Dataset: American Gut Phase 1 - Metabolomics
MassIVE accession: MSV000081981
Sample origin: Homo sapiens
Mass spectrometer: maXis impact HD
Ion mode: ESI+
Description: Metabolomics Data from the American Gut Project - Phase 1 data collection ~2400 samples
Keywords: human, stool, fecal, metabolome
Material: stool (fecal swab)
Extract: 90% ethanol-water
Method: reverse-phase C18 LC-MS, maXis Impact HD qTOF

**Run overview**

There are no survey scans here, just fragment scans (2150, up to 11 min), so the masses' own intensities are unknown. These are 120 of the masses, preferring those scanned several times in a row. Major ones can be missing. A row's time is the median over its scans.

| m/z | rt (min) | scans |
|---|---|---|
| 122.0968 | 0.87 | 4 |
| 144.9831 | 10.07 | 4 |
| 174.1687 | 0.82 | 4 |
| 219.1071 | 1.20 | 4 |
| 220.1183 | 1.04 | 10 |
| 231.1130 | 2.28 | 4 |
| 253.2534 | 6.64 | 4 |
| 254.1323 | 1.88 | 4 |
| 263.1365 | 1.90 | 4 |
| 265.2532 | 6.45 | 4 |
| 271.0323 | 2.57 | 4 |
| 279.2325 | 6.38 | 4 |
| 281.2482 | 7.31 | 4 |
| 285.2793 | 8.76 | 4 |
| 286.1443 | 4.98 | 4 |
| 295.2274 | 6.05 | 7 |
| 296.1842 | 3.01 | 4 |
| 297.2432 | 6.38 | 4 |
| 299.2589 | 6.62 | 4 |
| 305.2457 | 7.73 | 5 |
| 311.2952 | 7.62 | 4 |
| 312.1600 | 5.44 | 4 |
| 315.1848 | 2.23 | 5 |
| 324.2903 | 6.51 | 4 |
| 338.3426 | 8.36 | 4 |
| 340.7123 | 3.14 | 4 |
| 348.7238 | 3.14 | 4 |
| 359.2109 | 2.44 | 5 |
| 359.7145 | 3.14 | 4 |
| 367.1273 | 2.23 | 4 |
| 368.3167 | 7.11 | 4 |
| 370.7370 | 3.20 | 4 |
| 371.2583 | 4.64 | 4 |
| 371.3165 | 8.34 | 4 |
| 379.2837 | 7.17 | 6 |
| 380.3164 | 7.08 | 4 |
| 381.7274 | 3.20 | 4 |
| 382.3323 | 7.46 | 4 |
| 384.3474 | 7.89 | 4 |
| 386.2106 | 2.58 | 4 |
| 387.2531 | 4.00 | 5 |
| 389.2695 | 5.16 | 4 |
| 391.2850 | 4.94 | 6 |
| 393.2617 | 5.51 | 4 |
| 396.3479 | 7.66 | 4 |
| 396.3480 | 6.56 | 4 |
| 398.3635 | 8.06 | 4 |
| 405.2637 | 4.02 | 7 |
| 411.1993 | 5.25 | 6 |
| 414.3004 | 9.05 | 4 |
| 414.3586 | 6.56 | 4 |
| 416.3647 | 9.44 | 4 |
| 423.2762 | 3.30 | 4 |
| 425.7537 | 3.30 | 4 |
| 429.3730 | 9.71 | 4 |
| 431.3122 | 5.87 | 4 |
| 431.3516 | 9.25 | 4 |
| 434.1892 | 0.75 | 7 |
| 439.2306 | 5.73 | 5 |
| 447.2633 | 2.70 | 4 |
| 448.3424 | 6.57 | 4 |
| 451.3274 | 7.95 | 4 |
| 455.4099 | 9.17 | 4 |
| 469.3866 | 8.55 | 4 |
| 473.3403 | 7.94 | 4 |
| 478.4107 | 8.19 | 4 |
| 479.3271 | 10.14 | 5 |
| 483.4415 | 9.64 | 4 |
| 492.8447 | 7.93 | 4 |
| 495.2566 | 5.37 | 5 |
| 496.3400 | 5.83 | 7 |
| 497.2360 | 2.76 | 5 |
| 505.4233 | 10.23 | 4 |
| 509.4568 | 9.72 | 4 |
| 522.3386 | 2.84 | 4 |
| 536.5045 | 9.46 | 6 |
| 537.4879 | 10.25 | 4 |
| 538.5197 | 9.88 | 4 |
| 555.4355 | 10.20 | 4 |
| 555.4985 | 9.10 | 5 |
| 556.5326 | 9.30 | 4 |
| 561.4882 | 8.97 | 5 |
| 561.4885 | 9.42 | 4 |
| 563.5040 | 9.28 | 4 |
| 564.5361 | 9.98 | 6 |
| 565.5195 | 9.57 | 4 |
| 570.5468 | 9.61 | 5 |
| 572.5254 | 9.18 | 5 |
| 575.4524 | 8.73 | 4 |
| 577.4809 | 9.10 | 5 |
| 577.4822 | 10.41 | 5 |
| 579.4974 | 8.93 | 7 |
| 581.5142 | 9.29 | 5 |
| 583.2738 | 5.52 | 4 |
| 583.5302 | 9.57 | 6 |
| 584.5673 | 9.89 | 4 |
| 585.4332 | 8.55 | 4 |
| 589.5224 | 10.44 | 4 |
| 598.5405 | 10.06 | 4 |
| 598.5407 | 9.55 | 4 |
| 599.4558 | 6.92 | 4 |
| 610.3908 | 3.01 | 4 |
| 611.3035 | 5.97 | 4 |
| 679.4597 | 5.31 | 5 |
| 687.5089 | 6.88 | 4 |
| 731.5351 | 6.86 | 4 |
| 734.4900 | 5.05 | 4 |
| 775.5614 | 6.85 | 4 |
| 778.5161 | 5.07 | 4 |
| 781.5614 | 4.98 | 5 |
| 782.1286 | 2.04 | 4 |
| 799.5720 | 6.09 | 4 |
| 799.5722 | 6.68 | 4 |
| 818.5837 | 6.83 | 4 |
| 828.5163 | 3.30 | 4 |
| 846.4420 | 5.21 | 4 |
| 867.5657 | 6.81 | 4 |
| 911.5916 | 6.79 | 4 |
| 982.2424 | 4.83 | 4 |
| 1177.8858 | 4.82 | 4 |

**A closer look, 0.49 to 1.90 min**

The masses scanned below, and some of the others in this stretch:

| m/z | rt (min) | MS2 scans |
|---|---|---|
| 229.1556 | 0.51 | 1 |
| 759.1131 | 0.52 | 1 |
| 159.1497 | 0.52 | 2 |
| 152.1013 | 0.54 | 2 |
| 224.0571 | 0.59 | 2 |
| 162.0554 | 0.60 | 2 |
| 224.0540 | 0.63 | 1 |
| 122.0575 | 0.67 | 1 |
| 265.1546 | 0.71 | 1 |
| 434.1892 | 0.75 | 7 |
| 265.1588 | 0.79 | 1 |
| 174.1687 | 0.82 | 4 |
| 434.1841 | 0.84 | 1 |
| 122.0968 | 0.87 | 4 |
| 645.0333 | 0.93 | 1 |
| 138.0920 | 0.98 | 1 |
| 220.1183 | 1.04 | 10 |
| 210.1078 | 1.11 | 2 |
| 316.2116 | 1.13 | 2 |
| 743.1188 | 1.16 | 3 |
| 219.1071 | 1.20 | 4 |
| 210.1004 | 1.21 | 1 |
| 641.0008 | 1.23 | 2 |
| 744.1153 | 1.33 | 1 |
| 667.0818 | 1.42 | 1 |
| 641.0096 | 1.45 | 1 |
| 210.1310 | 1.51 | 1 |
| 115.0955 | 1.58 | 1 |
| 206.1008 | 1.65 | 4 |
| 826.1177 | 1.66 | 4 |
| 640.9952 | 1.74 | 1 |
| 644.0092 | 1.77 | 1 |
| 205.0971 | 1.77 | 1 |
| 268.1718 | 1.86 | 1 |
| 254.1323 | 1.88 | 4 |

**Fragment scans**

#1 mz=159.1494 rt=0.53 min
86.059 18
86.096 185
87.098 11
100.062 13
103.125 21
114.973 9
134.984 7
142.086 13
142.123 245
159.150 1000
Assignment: Ion C8H19N2O+, likely [M+H]+ of C8H18N2O; structure open. A better scan would help confirm this. Estimated probability 0.92.
Annotated peaks: m/z 159.150 C8H19N2O+ (precursor); m/z 142.123 C8H16NO+; m/z 86.096 C5H12N+
Possible structures for C8H18N2O [M+H]+ (probability): C3:0 Cadaverine, CCC(=O)NCCCCCN: 0.16; other: 0.84

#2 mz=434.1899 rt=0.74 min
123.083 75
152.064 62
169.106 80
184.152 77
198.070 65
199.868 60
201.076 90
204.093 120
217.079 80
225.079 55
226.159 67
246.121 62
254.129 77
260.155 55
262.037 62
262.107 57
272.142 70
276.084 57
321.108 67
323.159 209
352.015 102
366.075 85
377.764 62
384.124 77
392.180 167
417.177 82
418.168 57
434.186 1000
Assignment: Neutral losses: C2H2O to 392.180. No confident formula. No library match.

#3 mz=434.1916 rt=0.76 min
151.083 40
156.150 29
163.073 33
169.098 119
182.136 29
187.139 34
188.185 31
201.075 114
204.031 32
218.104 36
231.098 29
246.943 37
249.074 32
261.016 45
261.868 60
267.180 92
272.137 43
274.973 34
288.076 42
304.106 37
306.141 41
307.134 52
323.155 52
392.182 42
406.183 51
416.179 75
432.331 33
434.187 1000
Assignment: Neutral losses: C2H2O to 392.182. Fragments with one fitting formula: 169.098 C8H13N2O2+, 156.150 C8H18N3+. No confident formula. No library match.

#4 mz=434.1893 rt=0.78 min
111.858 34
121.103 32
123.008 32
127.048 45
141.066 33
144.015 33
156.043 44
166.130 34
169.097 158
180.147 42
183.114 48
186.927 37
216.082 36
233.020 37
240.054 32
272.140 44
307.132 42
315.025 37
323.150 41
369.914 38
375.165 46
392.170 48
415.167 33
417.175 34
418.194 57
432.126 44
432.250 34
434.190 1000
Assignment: Fragments with one fitting formula: 141.066 C6H9N2O2+. No confident formula. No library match.

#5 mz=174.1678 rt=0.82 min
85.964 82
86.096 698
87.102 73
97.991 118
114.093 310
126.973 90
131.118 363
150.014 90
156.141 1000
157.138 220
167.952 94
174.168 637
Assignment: No confident formula. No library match.

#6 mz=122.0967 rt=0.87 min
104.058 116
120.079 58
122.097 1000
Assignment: Tentative composition C8H12N+. A better scan would help confirm this.

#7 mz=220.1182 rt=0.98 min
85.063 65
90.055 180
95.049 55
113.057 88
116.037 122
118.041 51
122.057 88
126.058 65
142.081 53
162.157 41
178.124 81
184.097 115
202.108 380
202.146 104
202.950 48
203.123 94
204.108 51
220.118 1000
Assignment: Ion C9H18NO5+, likely [M+H]+ of C9H17NO5; structure open. Estimated probability 0.82.
Annotated peaks: m/z 220.118 C9H18NO5+ (precursor); m/z 202.108 C9H16NO4+; m/z 184.097 C9H14NO3+; m/z 118.041 C8H6O+•; m/z 95.049 C6H7O+; m/z 90.055 C3H8NO2+
Possible structures for C9H17NO5 [M+H]+ (probability): pantothenic acid, CC(C)(CO)C(O)C(=O)NCCC(=O)O: 0.33; other: 0.67

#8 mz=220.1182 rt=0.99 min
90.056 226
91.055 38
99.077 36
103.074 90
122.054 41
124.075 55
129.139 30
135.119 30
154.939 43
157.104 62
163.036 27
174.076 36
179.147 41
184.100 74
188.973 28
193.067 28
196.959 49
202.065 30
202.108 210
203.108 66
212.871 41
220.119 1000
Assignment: Ion C9H18NO5+, likely [M+H]+ of C9H17NO5; structure open.

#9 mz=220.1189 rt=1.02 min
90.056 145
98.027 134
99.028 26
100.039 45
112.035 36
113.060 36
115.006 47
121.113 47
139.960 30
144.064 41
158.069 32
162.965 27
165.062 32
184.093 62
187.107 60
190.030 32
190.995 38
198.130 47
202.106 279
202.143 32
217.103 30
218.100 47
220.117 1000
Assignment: Fragments with one fitting formula: 113.060 C6H9O2+, 100.039 C4H6NO2+. No confident formula. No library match.

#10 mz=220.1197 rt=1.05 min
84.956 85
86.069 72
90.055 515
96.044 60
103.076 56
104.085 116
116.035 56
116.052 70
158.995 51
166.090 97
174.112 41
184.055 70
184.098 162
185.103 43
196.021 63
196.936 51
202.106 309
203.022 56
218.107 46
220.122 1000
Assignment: Neutral losses: 2 H2O to 184.098. Fragments with one fitting formula: 116.035 C4H6NO3+, 103.076 C5H11O2+. No confident formula. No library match.

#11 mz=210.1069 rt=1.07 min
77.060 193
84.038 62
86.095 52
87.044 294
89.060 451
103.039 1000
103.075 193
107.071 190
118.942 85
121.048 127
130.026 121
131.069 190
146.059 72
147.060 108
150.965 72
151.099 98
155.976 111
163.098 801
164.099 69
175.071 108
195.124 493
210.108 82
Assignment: Fragments with one fitting formula: 103.039 C4H7O3+, 77.060 C3H9O2+. No confident formula. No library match.

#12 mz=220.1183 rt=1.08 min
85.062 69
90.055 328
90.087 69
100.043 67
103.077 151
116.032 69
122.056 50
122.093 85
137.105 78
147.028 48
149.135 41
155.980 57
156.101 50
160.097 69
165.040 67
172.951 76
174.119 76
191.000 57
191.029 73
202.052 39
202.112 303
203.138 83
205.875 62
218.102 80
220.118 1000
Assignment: Ion C9H18NO5+, likely [M+H]+ of C9H17NO5; structure open.

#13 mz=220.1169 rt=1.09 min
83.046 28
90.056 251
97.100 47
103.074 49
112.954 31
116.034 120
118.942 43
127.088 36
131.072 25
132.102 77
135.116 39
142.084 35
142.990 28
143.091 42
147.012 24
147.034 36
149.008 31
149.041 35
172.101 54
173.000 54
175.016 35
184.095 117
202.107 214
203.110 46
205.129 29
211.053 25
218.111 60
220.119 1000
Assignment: Neutral losses: H2O to 202.107, 2 H2O to 184.095. Fragments with one fitting formula: 132.102 C6H14NO2+, 116.034 C4H6NO3+. No confident formula. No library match.

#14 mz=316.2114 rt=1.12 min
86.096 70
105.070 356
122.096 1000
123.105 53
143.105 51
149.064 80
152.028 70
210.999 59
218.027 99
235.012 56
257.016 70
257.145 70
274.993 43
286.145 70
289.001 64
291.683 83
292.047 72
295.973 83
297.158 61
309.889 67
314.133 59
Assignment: Tentative composition C16H30NO5+. A better scan would help confirm this.

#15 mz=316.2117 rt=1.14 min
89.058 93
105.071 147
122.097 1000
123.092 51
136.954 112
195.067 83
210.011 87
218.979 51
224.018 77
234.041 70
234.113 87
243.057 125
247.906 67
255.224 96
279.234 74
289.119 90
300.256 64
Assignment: Tentative composition C16H30NO5+. Estimated probability 0.90.
Annotated peaks: m/z 122.097 C8H12N+; m/z 105.071 C8H9+

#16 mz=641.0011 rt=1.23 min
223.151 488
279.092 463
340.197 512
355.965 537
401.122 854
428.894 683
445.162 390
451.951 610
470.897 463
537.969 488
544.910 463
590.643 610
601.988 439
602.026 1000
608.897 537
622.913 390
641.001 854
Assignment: Reads as inorganic or metal-containing ion. Estimated probability 0.65.

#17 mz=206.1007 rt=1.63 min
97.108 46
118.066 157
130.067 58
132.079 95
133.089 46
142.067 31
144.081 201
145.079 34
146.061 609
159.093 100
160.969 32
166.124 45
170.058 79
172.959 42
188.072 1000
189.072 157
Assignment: Likely Tryptophan, NC(Cc1c[nH]c2ccccc12)C(=O)O (C11H12N2O2, [M+H]+). Estimated probability 0.79. Likely class: Indoles and derivatives. The selected precursor is its M+1 isotope peak.

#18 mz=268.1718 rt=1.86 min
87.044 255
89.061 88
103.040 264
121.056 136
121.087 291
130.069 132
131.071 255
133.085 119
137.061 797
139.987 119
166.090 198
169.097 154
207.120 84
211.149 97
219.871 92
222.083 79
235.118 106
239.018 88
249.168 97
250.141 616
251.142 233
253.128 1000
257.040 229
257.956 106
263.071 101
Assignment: Fragments with one fitting formula: 89.061 C4H9O2+. No confident formula. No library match.

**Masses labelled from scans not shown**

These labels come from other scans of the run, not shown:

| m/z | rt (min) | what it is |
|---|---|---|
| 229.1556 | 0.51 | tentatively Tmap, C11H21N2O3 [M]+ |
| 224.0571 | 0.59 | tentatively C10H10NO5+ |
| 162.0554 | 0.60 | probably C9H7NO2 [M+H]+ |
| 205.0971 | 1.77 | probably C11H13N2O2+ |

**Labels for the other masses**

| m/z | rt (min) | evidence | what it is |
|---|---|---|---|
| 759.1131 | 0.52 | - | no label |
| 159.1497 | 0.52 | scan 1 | probably C8H18N2O [M+H]+ |
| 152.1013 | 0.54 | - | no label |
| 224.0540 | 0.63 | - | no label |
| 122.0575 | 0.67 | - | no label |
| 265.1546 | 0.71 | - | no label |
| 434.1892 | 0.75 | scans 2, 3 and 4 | no label |
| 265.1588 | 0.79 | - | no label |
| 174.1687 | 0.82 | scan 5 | no label |
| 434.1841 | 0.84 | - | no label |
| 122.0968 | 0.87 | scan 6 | tentatively C8H12N+ |
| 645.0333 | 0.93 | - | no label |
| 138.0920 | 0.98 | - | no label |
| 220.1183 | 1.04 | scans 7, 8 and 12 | probably C9H17NO5 [M+H]+ |
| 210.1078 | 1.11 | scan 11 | no label |
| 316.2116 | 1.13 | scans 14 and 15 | tentatively C16H30NO5+ |
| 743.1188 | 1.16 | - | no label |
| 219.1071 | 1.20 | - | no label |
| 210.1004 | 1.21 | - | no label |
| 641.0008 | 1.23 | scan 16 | probably an inorganic or metal-containing ion |
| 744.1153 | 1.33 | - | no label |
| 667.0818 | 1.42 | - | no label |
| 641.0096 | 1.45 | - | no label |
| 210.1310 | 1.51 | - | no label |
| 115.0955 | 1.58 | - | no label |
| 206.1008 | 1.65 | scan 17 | perhaps an isotope peak of C11H13N2O2+ |
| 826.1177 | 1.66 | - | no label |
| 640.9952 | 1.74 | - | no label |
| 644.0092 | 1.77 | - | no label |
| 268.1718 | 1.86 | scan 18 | no label |
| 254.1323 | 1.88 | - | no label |